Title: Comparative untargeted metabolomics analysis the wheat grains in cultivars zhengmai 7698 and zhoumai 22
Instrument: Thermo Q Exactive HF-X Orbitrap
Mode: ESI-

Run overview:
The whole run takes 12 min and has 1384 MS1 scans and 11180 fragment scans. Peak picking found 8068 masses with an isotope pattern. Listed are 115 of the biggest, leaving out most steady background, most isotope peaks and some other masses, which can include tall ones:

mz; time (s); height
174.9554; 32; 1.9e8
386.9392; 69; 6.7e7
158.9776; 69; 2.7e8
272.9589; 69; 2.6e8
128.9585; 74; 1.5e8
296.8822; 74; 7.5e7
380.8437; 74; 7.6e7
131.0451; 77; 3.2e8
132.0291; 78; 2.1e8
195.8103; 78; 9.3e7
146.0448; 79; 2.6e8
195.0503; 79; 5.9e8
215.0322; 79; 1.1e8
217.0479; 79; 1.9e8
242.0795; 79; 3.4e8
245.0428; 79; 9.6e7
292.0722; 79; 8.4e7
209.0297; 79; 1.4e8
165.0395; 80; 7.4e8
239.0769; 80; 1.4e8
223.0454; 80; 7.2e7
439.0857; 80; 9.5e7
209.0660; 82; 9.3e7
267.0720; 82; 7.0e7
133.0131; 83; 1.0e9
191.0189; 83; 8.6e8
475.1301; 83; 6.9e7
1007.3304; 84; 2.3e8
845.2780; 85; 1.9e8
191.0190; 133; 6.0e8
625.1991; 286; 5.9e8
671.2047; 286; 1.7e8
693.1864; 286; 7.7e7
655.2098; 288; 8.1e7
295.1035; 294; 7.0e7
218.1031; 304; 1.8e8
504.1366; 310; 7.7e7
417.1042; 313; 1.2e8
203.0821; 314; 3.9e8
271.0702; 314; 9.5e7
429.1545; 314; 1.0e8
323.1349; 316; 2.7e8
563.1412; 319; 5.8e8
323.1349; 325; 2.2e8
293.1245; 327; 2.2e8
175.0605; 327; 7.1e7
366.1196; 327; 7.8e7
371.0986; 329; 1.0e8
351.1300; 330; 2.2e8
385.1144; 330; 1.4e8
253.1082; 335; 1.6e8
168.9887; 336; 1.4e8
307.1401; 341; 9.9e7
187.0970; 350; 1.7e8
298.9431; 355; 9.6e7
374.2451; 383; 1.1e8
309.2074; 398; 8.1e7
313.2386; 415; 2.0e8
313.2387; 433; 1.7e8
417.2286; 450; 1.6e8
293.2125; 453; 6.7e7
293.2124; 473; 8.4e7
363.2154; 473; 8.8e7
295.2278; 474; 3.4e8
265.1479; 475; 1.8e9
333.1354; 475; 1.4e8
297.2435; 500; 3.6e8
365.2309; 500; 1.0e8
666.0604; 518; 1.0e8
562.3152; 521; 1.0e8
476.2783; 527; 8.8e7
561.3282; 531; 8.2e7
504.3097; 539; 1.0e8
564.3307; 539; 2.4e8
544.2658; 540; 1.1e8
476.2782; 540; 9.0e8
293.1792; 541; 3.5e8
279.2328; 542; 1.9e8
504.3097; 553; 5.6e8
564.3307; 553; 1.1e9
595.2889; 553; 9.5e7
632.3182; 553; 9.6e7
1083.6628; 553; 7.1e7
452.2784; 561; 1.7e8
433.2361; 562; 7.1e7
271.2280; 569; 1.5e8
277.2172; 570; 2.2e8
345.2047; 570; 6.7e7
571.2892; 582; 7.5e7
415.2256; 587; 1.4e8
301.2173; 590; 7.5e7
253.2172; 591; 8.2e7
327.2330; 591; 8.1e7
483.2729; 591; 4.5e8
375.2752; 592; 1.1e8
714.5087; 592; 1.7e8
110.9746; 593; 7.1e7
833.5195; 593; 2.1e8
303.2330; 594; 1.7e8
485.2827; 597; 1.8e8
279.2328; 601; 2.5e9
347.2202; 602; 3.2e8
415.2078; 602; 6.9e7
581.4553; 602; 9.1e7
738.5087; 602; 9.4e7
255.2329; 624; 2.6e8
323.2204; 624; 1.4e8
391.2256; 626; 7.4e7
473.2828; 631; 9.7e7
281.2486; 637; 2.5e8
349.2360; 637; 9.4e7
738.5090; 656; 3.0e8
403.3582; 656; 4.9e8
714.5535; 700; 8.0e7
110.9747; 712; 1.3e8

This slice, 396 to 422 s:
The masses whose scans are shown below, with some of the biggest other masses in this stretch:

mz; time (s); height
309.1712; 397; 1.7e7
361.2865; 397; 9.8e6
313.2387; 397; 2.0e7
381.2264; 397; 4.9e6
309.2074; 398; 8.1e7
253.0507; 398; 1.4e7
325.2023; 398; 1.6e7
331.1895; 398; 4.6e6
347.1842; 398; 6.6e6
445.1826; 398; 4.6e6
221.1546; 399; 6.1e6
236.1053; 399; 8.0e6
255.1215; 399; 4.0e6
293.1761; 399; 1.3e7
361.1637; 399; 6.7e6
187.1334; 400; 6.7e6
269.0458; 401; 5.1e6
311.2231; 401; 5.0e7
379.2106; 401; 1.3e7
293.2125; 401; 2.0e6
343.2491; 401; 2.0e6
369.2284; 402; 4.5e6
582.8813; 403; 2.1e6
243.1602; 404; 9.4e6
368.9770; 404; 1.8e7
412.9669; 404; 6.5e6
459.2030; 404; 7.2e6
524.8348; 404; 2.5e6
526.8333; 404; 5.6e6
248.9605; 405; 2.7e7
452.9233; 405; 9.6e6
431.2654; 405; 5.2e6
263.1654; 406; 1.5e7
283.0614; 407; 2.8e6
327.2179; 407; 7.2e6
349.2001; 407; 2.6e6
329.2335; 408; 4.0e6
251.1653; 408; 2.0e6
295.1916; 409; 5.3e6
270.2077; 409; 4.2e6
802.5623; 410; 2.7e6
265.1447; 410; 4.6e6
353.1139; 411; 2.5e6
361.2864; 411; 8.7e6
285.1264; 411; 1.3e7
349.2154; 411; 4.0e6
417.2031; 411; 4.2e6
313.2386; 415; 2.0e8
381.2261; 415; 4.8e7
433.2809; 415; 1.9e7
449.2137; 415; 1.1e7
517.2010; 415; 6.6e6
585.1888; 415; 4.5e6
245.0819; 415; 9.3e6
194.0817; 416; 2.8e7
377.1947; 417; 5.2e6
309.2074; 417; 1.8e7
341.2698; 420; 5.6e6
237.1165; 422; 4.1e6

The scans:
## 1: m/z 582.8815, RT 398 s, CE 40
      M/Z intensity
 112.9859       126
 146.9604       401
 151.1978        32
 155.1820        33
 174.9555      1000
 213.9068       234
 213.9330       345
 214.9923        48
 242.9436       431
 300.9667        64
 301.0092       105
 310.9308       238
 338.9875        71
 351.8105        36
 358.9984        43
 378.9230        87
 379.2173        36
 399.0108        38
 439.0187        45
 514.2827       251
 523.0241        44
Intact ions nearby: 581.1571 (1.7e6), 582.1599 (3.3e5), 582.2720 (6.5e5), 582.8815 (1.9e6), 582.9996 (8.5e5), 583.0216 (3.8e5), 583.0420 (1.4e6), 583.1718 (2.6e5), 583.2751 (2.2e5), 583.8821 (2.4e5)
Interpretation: Likely inorganic or metal-containing ion. Estimated probability 0.80. The spectrum may be mixed.

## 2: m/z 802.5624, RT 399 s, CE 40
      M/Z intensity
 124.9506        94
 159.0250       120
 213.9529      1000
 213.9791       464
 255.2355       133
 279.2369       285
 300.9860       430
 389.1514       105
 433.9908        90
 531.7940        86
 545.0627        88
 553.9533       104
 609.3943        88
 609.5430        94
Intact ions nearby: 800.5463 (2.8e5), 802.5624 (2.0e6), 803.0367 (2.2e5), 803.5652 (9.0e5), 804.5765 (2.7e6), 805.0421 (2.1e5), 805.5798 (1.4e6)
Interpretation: Tentative composition C43H81NO10P-.

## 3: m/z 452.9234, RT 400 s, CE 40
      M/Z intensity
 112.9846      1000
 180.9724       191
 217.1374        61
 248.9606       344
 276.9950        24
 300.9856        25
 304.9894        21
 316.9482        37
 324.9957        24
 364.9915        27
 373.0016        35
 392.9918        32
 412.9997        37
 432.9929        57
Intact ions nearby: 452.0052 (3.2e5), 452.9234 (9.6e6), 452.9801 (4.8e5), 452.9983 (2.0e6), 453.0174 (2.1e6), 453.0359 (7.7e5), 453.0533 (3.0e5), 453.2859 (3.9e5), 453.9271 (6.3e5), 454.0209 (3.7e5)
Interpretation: Likely inorganic or metal-containing ion. Estimated probability 0.80.

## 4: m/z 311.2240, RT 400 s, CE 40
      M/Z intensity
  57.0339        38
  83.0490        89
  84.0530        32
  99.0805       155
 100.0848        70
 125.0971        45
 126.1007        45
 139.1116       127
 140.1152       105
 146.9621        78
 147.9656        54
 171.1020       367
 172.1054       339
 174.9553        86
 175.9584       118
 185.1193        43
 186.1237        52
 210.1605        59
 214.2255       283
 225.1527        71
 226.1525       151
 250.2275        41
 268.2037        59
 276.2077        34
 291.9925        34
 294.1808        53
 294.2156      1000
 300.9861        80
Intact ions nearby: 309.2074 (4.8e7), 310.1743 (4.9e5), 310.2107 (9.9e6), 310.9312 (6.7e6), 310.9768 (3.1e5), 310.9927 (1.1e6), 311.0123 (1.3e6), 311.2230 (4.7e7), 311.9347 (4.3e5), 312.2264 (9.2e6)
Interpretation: Composition C18H31O4-; not identified further. This scan alone may not settle the call. Much of the strong signal is not assigned to this ion.

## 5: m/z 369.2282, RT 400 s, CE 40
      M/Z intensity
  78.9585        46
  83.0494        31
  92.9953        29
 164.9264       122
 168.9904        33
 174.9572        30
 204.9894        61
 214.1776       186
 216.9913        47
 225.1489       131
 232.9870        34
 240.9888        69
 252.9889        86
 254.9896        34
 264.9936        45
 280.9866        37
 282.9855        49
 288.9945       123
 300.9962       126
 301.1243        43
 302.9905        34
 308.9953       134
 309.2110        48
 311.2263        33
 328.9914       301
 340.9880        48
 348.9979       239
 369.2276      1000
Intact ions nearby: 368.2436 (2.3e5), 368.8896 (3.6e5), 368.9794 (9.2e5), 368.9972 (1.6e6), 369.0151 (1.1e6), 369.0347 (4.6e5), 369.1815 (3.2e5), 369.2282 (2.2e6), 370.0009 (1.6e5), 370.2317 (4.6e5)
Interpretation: Formula: undetermined. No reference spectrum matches. The spectrum may be mixed.

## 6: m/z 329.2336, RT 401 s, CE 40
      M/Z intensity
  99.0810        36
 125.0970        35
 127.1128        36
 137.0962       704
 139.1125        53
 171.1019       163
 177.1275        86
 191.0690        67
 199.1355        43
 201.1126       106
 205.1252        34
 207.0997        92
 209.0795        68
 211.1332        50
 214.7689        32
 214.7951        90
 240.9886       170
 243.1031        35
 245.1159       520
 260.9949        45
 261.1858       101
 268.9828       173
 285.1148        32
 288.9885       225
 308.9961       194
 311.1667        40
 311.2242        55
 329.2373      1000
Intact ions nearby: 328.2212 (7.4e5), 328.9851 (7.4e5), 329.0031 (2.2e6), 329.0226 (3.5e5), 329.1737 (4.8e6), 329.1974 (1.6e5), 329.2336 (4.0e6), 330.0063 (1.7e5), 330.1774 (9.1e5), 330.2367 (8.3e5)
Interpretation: Formula: undetermined. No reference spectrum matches. The spectrum may be mixed.

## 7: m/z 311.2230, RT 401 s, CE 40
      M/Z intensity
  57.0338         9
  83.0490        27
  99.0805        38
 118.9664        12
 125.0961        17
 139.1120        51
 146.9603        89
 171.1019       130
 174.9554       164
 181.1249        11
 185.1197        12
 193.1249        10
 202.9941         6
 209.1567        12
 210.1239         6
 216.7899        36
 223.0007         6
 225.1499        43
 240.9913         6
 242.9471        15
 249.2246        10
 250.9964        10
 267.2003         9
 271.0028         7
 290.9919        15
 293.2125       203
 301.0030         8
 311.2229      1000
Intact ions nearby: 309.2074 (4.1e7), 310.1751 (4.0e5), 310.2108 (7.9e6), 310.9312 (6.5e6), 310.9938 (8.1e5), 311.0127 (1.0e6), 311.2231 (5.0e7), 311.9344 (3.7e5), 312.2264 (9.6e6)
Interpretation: Formula: undetermined. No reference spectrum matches.

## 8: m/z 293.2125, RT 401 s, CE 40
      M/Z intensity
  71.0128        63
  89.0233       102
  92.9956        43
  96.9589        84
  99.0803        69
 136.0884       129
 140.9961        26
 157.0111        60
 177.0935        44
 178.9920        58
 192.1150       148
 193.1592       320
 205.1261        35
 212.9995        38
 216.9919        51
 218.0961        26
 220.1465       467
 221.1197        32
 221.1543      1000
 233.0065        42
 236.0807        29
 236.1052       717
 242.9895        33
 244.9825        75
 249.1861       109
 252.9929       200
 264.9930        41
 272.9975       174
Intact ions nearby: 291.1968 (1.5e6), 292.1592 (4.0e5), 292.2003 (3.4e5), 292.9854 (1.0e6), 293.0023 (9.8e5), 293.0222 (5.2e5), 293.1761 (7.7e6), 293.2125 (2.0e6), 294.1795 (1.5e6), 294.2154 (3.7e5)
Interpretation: Formula: undetermined. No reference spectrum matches. The spectrum may be mixed.

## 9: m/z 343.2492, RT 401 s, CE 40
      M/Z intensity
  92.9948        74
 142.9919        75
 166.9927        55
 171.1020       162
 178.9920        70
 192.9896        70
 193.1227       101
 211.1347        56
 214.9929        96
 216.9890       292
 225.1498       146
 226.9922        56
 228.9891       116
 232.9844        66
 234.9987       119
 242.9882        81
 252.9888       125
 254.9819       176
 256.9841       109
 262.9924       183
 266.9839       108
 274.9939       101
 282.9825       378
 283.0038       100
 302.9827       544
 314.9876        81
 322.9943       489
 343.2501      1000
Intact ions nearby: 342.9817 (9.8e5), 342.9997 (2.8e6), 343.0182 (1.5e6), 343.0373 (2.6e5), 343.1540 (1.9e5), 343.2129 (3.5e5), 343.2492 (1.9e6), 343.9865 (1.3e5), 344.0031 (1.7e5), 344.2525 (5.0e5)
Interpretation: Formula: undetermined. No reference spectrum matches. The spectrum may be mixed.

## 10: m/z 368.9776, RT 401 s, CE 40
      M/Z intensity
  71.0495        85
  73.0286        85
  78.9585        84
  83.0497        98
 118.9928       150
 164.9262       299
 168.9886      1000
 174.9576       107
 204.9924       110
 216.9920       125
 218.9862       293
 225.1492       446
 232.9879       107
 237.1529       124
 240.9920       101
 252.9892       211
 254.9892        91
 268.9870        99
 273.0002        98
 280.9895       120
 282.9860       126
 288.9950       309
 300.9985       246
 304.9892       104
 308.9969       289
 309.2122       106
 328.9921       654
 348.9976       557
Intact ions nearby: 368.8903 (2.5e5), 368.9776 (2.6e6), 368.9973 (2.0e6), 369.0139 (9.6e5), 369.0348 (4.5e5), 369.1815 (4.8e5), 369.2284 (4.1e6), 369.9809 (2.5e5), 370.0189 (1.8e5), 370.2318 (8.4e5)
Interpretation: Formula: undetermined. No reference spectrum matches. The spectrum may be mixed.

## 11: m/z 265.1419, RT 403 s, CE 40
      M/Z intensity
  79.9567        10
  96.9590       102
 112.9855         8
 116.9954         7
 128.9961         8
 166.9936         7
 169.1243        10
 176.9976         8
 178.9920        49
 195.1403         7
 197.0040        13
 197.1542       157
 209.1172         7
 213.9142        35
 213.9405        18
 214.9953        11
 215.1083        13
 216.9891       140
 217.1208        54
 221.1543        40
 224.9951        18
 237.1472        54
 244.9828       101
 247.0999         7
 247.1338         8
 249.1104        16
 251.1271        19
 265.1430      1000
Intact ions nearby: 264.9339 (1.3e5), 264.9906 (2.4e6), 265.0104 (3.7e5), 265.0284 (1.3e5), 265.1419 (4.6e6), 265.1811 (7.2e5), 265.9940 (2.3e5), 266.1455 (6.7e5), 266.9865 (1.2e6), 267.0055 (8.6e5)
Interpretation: Tentative composition C15H21O4-.

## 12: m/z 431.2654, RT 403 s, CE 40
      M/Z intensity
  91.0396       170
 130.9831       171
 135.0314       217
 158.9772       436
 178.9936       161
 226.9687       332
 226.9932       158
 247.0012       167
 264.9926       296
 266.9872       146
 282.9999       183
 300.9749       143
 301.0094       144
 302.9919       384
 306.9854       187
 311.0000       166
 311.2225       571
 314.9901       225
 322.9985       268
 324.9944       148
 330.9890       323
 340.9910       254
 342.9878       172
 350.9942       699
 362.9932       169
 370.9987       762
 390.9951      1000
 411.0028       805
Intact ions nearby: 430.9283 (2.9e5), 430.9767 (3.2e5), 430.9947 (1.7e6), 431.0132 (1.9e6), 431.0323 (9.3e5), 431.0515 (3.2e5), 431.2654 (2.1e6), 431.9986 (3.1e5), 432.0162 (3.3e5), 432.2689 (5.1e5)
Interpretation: Tentative composition C22H39O8-. Much of the strong signal is not assigned to this ion. The spectrum may be mixed.

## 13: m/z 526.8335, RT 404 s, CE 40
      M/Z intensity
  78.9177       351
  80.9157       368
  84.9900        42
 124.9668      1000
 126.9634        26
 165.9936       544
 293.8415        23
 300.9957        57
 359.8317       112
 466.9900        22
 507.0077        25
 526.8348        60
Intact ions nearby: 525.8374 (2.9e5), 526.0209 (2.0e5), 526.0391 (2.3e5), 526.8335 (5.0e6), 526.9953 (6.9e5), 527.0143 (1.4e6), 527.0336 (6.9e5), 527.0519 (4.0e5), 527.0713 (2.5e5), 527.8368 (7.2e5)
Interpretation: Likely inorganic or metal-containing ion. Estimated probability 0.80.

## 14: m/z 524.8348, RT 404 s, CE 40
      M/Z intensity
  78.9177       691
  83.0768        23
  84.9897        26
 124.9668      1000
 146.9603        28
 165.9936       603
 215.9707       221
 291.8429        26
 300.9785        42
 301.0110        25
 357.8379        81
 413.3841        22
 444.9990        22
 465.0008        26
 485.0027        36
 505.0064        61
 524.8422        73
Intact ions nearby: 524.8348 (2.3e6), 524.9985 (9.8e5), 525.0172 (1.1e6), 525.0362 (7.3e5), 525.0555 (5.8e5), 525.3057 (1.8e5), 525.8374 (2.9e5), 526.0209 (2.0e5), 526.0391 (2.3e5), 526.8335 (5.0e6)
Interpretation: Putatively Thifluzamide (C13H6Br2F6N2O2S, [M-H]-): Cc1nc(C(F)(F)F)c(C(=O)Nc2c(Br)cc(OC(F)(F)F)cc2Br)s1 Isomers are not excluded. Compound class: Azoles.
Peaks:
- 78.9177 = Br- bromide
- 84.9897 = CF3O-
- 124.9668 = C3F3S-
- 165.9936 = C5H3F3NS- from *c1sc(C)nc1C(F)(F)F

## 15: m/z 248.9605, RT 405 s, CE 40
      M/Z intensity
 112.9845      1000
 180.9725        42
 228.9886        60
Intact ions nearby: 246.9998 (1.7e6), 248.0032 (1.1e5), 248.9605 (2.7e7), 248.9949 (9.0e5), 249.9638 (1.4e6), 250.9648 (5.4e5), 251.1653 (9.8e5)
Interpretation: Probably not a sample metabolite as such: salt cluster ion, C4O4F6Na-. Estimated probability 0.97.

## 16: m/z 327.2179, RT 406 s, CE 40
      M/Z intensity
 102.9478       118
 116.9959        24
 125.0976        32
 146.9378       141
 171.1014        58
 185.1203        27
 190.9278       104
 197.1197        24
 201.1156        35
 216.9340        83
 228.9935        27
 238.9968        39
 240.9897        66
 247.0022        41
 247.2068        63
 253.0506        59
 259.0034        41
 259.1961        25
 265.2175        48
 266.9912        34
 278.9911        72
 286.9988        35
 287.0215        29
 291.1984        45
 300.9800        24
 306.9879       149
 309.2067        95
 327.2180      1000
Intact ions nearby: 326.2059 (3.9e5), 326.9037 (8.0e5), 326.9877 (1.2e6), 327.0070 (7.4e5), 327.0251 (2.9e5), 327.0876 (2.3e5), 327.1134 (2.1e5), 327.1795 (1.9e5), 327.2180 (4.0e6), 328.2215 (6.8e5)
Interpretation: Formula: undetermined. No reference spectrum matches.

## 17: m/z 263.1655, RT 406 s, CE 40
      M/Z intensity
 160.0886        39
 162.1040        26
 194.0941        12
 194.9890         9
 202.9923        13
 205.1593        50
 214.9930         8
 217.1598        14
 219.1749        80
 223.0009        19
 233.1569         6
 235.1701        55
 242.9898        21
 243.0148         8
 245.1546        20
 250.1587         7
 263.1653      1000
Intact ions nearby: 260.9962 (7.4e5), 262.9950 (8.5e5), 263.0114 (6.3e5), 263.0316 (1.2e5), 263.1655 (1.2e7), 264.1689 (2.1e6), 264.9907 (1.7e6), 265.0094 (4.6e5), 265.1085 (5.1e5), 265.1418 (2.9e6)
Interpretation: Neutral losses: CO to 235.1701, CO2 to 219.1749. Formula: undetermined. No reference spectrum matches.

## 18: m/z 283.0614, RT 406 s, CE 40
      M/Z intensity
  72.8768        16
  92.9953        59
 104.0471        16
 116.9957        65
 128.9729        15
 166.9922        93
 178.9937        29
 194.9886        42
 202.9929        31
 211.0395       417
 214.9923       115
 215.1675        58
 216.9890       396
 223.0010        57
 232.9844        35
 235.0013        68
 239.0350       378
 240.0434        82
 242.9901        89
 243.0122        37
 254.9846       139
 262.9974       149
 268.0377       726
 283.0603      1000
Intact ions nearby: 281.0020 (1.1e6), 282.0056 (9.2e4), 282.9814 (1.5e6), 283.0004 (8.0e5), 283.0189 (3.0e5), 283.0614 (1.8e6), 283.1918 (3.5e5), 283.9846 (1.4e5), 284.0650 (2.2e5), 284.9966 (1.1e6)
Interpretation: Likely formula C16H12O5 ([M-H]-, ion C16H11O5-). The spectrum may be mixed.

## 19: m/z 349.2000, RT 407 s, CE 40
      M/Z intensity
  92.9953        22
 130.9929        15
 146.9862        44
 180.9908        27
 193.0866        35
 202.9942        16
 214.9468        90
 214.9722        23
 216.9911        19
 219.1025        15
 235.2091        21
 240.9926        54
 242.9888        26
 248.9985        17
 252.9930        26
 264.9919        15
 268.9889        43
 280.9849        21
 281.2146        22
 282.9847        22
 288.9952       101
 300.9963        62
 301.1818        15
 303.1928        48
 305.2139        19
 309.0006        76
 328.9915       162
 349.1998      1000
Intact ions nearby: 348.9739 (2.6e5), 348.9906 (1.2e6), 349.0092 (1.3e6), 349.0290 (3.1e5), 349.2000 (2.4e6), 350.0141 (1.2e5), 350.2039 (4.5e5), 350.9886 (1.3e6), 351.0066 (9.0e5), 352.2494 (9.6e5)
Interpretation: Tentative composition C20H29O5-. The spectrum may be mixed.

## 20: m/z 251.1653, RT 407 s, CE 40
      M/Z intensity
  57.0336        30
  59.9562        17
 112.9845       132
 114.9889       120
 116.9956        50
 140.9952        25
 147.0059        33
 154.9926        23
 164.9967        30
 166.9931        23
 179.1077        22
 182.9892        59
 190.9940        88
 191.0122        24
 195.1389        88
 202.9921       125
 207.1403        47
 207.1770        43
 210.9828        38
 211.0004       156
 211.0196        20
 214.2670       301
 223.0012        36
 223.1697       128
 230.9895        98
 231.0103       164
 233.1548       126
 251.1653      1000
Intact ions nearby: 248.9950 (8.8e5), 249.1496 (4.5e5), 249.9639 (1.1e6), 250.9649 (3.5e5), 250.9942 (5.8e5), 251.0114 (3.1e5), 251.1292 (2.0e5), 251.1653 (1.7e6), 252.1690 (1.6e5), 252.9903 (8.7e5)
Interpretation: Neutral losses: CO to 223.1697. Formula: undetermined. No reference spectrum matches.

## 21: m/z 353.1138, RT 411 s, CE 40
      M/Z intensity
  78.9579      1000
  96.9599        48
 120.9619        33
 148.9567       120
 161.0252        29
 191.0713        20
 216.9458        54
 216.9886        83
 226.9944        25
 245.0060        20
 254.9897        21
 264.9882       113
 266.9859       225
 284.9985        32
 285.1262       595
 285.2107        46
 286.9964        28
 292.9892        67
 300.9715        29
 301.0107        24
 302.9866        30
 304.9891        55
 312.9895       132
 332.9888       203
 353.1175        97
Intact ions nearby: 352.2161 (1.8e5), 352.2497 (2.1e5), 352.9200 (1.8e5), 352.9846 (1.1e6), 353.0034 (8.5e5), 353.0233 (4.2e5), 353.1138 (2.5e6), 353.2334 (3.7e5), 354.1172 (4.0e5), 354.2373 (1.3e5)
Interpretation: Tentative composition C15H23NaO6P-. Another ion of the same compound would help confirm this. The spectrum may be mixed.

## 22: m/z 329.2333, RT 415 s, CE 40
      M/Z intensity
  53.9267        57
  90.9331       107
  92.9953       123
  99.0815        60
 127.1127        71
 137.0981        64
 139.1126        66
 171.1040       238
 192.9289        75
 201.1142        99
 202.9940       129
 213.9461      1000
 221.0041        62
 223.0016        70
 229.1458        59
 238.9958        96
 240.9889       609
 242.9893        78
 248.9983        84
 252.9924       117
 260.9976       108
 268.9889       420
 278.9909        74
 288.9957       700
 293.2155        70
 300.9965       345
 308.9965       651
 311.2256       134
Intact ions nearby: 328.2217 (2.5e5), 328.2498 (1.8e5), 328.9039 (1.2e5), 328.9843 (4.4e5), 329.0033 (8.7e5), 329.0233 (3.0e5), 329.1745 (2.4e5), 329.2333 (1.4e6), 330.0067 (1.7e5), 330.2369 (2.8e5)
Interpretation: Formula: undetermined. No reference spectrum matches. The spectrum may be mixed.

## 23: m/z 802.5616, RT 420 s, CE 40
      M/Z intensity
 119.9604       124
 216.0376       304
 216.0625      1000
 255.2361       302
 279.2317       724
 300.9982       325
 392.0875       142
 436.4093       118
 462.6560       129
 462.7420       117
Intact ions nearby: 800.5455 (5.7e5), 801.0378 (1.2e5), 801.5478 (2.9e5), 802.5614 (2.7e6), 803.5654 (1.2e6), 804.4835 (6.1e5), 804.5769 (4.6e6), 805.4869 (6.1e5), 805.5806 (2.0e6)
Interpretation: Likely the lipid PC 34:2 (C42H80NO8P, [M+HCOO]-). Estimated probability 0.77.
Peaks:
- 216.0625 = C5H15NO6P-
- 279.2317 = C18H31O2-

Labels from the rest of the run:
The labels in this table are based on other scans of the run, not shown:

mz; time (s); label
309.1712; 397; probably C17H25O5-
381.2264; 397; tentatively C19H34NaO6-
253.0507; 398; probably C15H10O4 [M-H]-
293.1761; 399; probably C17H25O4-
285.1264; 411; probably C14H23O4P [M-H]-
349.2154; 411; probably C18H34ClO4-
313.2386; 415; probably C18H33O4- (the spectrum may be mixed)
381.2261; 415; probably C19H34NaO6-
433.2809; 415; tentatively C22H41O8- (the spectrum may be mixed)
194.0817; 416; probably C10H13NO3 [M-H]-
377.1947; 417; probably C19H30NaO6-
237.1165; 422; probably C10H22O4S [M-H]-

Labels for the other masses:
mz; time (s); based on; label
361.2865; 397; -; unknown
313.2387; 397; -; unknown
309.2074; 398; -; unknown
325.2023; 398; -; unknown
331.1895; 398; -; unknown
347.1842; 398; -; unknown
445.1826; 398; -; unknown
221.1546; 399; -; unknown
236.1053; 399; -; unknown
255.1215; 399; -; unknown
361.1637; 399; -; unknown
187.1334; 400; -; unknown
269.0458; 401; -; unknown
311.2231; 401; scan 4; probably C18H31O4- (the spectrum may be mixed)
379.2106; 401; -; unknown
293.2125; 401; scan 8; unknown
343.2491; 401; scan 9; unknown
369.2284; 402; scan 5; unknown
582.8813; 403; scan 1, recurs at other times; probably an inorganic or metal-containing ion (perhaps background, or a peak's tail)
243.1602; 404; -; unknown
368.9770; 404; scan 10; unknown
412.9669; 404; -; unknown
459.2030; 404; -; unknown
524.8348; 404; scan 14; putatively Thifluzamide, C13H6Br2F6N2O2S [M-H]-
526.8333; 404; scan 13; probably an inorganic or metal-containing ion
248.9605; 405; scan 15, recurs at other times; probably a salt cluster ion (perhaps background, or a peak's tail)
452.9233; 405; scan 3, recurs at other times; probably an inorganic or metal-containing ion (perhaps background, or a peak's tail)
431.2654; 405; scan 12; tentatively C22H39O8- (the spectrum may be mixed)
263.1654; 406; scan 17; unknown
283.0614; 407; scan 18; probably C16H12O5 [M-H]- (the spectrum may be mixed)
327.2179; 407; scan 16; unknown
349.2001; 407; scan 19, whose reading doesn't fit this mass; unknown
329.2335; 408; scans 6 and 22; unknown
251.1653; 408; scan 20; unknown
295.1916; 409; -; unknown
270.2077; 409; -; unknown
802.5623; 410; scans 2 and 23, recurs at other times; likely PC 34:2, C42H80NO8P [M+HCOO]- (perhaps background, or a peak's tail)
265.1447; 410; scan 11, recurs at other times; tentatively C15H21O4- (perhaps background, or a peak's tail)
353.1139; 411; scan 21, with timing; probably [M-H+HCOONa]- of the molecule that gives 285.1264 (C14H23O4P)
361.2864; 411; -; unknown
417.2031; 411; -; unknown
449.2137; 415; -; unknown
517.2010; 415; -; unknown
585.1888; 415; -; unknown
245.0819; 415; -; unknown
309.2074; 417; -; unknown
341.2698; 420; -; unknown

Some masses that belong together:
- At 411 s, 2 masses probably come from one molecule, C14H23O4P: 285.1264 [M-H]- and 353.1139 [M-H+HCOONa]-.